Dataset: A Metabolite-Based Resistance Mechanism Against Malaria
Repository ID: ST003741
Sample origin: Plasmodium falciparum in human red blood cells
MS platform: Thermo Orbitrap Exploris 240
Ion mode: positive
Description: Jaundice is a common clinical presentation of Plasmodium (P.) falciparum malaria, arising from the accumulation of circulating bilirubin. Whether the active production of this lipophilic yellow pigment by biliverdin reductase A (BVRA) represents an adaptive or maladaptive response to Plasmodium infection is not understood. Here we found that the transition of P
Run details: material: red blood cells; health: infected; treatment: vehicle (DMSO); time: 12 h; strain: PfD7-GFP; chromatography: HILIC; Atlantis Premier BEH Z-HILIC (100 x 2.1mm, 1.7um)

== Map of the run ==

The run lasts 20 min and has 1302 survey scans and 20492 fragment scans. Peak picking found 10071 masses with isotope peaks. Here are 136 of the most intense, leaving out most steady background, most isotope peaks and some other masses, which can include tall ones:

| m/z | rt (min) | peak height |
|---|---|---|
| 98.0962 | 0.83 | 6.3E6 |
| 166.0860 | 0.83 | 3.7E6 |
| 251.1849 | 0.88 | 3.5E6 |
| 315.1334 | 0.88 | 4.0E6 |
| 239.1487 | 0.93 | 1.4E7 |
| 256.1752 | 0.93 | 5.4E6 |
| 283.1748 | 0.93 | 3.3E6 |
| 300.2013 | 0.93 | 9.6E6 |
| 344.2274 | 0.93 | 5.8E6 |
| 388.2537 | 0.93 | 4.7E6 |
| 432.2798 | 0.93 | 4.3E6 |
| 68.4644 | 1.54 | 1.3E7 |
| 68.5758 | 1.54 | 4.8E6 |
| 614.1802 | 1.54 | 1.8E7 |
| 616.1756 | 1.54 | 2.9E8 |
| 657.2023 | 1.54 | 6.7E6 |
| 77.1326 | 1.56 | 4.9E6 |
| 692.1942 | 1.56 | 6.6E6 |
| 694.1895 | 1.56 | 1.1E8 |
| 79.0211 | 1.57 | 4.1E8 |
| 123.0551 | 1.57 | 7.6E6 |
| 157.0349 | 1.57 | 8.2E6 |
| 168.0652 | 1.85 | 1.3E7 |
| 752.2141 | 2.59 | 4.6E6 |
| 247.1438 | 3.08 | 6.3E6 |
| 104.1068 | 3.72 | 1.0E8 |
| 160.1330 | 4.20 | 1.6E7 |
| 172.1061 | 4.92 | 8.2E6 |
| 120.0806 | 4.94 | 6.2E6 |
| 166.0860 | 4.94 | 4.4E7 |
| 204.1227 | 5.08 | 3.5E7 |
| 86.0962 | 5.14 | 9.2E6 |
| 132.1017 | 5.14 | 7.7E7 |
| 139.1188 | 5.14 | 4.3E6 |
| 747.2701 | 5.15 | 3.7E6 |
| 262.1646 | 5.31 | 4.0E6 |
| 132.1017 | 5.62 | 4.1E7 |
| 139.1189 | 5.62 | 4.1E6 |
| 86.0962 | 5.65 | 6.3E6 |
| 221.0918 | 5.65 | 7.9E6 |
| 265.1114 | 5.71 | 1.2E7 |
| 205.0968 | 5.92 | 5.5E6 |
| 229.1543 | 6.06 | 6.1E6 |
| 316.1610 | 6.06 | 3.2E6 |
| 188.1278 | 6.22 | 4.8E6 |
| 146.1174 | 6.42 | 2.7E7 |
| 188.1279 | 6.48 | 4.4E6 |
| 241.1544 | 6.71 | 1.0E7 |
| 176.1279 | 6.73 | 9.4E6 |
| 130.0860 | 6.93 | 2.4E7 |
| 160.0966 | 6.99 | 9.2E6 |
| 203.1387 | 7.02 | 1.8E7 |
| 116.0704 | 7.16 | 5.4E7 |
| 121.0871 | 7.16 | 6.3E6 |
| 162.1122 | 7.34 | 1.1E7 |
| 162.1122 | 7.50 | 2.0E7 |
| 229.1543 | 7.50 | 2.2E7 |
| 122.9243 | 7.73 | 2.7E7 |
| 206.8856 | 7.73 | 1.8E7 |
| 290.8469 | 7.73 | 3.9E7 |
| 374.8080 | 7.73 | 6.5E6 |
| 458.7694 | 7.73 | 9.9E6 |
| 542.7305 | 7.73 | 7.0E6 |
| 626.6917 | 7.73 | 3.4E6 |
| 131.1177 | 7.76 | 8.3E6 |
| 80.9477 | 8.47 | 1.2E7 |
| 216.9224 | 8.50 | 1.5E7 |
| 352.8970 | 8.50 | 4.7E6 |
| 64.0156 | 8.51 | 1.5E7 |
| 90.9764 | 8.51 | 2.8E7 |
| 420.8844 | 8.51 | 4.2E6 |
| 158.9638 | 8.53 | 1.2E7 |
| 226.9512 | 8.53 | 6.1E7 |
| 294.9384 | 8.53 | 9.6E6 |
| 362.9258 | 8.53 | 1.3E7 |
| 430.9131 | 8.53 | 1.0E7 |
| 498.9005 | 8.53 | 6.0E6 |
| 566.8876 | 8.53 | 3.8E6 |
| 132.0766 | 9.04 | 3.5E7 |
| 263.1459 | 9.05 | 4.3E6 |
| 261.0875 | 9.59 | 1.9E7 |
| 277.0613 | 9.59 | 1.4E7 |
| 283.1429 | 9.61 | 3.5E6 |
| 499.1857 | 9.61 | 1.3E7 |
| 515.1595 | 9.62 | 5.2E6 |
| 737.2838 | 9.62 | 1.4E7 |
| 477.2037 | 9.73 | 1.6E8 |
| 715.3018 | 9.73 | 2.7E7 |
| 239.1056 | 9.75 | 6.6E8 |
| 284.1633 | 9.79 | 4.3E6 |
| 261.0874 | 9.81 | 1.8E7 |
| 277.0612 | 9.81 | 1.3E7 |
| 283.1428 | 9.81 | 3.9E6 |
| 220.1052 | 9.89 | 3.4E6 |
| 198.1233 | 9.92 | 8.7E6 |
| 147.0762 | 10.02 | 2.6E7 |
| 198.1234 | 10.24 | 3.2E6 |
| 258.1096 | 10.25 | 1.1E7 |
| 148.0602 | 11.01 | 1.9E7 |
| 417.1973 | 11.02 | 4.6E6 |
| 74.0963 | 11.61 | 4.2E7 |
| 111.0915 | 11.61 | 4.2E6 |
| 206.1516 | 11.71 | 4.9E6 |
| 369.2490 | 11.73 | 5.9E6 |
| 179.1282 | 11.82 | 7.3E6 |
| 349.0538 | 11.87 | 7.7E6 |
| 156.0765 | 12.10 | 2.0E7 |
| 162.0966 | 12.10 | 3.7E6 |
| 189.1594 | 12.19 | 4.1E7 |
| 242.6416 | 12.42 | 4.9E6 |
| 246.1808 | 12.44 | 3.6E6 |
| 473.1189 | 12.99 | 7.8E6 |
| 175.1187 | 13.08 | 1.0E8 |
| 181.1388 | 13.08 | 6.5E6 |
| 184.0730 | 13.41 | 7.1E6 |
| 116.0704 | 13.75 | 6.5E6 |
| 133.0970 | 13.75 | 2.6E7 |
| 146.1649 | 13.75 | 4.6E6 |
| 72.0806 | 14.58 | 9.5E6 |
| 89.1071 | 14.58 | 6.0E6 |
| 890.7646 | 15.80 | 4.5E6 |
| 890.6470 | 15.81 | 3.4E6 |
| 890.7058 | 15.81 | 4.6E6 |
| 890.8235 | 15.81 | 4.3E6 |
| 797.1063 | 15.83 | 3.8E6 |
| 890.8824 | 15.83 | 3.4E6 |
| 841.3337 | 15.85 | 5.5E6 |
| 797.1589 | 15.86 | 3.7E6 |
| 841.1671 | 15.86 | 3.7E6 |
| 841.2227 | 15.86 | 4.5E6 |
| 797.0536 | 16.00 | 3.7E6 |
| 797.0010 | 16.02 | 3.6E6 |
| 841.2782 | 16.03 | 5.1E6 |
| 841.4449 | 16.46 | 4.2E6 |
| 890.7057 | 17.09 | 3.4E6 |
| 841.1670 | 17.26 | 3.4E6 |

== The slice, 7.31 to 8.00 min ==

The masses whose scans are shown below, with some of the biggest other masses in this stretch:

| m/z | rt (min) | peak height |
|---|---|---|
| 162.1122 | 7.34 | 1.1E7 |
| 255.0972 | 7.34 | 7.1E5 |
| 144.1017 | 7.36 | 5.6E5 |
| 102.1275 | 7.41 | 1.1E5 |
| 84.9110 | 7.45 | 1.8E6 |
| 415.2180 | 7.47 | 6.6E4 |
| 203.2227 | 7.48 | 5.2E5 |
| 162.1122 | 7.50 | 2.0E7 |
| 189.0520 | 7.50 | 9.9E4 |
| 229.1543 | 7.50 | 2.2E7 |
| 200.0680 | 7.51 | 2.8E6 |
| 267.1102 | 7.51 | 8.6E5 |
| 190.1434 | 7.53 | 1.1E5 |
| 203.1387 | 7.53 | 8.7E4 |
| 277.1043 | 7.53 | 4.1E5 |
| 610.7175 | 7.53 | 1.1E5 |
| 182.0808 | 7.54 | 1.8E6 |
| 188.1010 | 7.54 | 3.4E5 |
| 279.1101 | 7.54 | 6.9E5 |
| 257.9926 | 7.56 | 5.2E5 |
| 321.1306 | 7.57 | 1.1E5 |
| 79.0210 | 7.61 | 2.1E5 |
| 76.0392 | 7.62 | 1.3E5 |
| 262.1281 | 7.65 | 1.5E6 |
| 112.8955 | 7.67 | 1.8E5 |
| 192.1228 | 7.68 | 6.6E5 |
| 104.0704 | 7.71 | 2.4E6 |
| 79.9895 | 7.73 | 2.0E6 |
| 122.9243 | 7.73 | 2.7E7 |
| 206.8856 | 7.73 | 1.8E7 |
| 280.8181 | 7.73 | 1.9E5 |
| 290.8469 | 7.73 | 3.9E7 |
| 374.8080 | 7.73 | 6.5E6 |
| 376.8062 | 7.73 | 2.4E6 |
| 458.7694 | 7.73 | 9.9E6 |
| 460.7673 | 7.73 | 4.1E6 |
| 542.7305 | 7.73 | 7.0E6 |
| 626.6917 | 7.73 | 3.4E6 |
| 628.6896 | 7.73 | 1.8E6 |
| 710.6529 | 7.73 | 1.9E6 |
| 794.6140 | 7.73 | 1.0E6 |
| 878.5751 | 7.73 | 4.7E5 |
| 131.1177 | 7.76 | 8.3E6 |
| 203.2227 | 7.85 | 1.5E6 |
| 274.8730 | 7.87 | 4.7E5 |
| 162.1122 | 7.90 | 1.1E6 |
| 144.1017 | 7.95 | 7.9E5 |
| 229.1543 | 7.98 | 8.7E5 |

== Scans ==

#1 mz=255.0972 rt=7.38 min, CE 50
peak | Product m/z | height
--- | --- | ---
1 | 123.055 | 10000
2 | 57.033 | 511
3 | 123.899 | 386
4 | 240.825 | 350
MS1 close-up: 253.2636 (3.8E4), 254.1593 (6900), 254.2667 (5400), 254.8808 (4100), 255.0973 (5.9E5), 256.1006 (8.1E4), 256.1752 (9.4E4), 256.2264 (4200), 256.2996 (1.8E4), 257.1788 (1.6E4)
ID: The ion is C11H15N2O5+.
Peaks:
57.033 = C3H5O+
123.055 = C6H7N2O+

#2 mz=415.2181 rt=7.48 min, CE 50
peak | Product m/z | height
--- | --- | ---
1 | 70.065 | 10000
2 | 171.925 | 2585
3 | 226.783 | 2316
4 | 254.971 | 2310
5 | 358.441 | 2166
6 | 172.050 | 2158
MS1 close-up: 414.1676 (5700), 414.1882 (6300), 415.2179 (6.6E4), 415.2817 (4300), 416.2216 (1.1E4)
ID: Fragments with one fitting formula: 70.065 C4H8N+. Ranked ion formulas (unconfirmed): C18H31N4O7+ 0.13. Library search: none.

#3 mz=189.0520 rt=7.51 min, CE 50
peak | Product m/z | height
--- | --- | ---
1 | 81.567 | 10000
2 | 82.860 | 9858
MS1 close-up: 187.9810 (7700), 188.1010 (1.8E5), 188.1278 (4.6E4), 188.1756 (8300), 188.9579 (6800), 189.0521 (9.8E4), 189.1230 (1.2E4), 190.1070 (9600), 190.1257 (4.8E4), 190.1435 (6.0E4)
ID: Best ion formula, uncertain: C6H14KO4+. Another ion of the same compound would help confirm this. Much of the strong signal is not assigned to this ion.

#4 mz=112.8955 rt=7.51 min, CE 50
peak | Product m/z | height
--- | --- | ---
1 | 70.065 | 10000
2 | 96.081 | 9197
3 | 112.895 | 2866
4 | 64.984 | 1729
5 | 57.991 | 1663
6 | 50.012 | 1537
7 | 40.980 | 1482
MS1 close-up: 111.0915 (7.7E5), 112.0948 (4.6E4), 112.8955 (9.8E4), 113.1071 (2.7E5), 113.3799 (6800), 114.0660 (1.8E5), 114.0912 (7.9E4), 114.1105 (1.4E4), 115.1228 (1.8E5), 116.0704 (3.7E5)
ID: No confident formula. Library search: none. The spectrum may be mixed.

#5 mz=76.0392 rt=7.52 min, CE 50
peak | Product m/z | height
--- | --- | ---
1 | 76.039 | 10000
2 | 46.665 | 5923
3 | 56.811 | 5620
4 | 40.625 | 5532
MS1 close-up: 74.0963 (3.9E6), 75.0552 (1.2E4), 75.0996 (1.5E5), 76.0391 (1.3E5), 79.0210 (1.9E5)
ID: Best ion formula, uncertain: C2H6NO2+. This scan alone may not settle the call. Much of the strong signal is not assigned to this ion.

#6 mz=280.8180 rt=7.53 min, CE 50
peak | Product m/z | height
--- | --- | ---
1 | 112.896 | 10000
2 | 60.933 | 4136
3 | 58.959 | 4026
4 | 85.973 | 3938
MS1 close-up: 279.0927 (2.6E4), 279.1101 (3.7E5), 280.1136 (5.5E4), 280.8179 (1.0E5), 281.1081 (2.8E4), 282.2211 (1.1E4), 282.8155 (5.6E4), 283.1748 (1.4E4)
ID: Likely inorganic or metal-containing ion.

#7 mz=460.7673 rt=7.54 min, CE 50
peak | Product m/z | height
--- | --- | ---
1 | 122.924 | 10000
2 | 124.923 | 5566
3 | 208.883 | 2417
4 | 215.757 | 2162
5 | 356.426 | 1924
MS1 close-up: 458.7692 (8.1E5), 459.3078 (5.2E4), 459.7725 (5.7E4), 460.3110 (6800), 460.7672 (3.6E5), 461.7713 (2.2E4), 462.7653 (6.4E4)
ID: Likely inorganic or metal-containing ion.

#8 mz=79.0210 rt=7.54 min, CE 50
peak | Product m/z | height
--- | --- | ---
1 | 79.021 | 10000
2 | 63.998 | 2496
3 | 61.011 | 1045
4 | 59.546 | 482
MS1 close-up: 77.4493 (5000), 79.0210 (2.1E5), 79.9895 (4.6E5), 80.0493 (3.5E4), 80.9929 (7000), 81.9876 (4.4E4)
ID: Dimethyl sulfoxide, C[S+](C)[O-]; C2H6OS, [M+H]+. No standard was run.
Chance of each structure for C2H6OS [M+H]+:
Dimethyl sulfoxide, C[S+](C)[O-]: 90%
something else: 10%
Peaks:
61.011 = C2H5S+ (H2O lost)
79.021 = C2H7OS+ precursor

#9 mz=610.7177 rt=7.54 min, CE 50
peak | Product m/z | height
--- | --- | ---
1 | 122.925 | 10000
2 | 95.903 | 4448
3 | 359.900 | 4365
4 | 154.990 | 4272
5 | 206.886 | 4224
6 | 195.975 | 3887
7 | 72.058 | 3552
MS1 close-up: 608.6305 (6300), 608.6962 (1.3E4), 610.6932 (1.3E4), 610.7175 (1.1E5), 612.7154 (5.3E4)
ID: Likely inorganic or metal-containing ion.

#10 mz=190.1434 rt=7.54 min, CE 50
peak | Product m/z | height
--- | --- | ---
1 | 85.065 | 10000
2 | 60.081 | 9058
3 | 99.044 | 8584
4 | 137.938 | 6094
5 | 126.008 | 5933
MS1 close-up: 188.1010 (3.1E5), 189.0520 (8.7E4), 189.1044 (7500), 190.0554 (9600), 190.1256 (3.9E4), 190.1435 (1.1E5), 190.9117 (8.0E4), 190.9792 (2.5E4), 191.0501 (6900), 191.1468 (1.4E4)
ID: Ion C9H20NO3+, likely [M+H]+ of C9H19NO3; structure open.
Peaks:
60.081 = C3H10N+
85.065 = C5H9O+
99.044 = C5H7O2+

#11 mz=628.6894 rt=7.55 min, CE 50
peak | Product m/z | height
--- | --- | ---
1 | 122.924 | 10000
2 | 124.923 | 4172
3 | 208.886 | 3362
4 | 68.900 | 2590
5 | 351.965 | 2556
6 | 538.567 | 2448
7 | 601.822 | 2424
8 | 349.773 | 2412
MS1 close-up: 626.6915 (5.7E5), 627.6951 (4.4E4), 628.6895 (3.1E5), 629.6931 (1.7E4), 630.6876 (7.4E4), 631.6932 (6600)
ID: Likely inorganic or metal-containing ion.

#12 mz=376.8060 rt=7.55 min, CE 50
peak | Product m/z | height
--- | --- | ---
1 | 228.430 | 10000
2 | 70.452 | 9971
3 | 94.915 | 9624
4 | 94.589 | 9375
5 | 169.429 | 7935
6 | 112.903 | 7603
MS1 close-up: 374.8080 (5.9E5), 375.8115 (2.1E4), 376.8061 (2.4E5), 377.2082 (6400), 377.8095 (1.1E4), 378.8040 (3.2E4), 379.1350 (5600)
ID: Likely inorganic or metal-containing ion. This scan alone may not settle the call.

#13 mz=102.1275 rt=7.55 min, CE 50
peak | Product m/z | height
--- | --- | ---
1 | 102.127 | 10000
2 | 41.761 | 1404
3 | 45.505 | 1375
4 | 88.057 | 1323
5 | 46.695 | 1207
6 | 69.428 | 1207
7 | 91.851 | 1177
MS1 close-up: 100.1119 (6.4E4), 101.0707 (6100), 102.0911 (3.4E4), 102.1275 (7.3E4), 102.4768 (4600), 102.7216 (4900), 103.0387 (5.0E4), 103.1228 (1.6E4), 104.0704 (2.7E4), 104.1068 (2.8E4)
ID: The ion is C6H16N+. This scan alone may not settle the call.

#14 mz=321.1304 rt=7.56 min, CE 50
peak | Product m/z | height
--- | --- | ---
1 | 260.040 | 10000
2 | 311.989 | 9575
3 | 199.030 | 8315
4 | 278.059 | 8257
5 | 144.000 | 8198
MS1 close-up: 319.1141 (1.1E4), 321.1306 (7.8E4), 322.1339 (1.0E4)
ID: Best ion formula, uncertain: C12H26KO7+. Another ion of the same compound would help confirm this. Much of the strong signal is not assigned to this ion.

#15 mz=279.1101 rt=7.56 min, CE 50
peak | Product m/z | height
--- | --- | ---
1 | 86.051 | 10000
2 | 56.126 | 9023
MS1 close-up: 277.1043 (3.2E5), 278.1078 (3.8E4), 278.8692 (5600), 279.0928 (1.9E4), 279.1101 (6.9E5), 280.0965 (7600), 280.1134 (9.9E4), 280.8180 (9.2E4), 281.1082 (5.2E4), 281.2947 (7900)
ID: The ion is C12H20KN2O3+. Another ion of the same compound would help confirm this. Much of the strong signal is not assigned to this ion.

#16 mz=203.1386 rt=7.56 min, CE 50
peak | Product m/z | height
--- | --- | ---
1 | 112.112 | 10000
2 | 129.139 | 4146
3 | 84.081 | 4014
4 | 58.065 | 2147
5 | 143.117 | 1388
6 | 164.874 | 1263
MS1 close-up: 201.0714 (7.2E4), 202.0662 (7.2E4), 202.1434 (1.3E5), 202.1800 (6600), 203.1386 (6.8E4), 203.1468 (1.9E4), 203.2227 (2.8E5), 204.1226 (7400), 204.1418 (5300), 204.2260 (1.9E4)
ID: Ion C9H19N2O3+, likely [M+H]+ of C9H18N2O3; structure open. The spectrum may be mixed.
Peaks:
58.065 = C3H8N+
84.081 = C5H10N+
112.112 = C7H14N+ (C2H5NO3 lost)
129.139 = C7H17N2+ (C2H2O3 lost)
143.117 = C7H15N2O+ (C2H4O2 lost)

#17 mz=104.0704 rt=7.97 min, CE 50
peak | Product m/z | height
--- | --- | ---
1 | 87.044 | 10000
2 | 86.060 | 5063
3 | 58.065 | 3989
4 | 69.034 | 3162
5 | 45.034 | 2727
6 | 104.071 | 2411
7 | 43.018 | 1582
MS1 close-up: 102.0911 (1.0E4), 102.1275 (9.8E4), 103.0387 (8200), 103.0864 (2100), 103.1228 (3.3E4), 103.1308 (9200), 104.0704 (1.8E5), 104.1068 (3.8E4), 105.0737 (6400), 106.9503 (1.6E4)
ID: C4H9NO2, seen as [M+H]+. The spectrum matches gamma-Aminobutyric acid, NCCCC(=O)O (MSI level 2). Belongs to Organic acids and derivatives / Carboxylic acids and derivatives.
Peaks:
43.018 = C2H3O+ (C2H7NO lost)
45.034 = C2H5O+ (C2H5NO lost)
58.065 = C3H8N+ (CH2O2 lost)
69.034 = C4H5O+ (H2O + NH3 lost)
86.060 = C4H8NO+ (H2O lost)
87.044 = C4H7O2+ (NH3 lost)
104.071 = C4H10NO2+ precursor

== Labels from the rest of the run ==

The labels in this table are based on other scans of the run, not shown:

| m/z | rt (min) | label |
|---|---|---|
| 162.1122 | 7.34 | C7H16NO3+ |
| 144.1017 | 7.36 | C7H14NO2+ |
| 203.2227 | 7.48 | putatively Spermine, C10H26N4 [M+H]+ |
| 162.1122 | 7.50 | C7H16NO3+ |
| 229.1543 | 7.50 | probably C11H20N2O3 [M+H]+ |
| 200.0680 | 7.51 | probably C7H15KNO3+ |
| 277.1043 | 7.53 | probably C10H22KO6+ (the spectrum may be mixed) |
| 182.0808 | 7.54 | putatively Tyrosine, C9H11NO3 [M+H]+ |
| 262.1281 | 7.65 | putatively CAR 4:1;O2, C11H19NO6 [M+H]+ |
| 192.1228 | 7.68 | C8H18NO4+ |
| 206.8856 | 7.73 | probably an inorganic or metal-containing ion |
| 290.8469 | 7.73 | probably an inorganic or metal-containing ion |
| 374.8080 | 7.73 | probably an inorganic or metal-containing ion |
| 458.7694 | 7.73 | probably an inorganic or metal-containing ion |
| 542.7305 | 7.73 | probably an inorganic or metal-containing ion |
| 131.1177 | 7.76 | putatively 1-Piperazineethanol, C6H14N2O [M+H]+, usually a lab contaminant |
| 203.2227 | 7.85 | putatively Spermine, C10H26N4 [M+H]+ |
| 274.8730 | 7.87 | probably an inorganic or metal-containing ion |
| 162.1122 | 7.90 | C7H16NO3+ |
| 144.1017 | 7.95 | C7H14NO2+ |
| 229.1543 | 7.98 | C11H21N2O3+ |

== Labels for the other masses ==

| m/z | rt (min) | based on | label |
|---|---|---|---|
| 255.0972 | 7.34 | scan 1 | C11H15N2O5+ |
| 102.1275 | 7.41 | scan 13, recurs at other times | probably C6H16N+ (perhaps background, or a peak's tail) |
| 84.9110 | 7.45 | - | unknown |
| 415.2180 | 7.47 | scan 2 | unknown |
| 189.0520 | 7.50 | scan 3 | tentatively C6H14KO4+ (the spectrum may be mixed) |
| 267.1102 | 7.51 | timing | probably [M+K]+ of the molecule that gives 229.1543 (C11H20N2O3) |
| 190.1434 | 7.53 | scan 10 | probably C9H19NO3 [M+H]+ |
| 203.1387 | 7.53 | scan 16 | probably C9H18N2O3 [M+H]+ (the spectrum may be mixed) |
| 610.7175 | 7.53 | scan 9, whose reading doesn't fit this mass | unknown |
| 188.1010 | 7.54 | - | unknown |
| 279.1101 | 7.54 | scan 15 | probably C12H20KN2O3+ (the spectrum may be mixed) |
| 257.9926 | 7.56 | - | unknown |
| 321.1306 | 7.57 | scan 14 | tentatively C12H26KO7+ (the spectrum may be mixed) |
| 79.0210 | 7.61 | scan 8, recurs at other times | Dimethyl sulfoxide, C2H6OS [M+H]+, usually a lab contaminant (perhaps background, or a peak's tail) |
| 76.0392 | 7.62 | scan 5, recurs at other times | tentatively C2H6NO2+ (the spectrum may be mixed) (perhaps background, or a peak's tail) |
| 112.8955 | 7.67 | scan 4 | unknown |
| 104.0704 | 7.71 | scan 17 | putatively gamma-Aminobutyric acid, C4H9NO2 [M+H]+ |
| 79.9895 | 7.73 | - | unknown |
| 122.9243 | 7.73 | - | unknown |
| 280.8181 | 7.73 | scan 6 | probably an inorganic or metal-containing ion |
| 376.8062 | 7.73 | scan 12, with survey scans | probably an isotope peak of 374.8080 |
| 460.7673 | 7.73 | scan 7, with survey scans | probably an isotope peak of 458.7694 |
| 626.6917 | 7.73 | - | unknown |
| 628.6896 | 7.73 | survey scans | probably an isotope peak of 626.6917 |
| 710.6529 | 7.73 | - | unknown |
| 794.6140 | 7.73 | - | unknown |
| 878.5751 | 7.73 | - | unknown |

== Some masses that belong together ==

- At 7.50 min, 2 masses probably come from one molecule, C11H20N2O3: 229.1543 [M+H]+ and 267.1102 [M+K]+.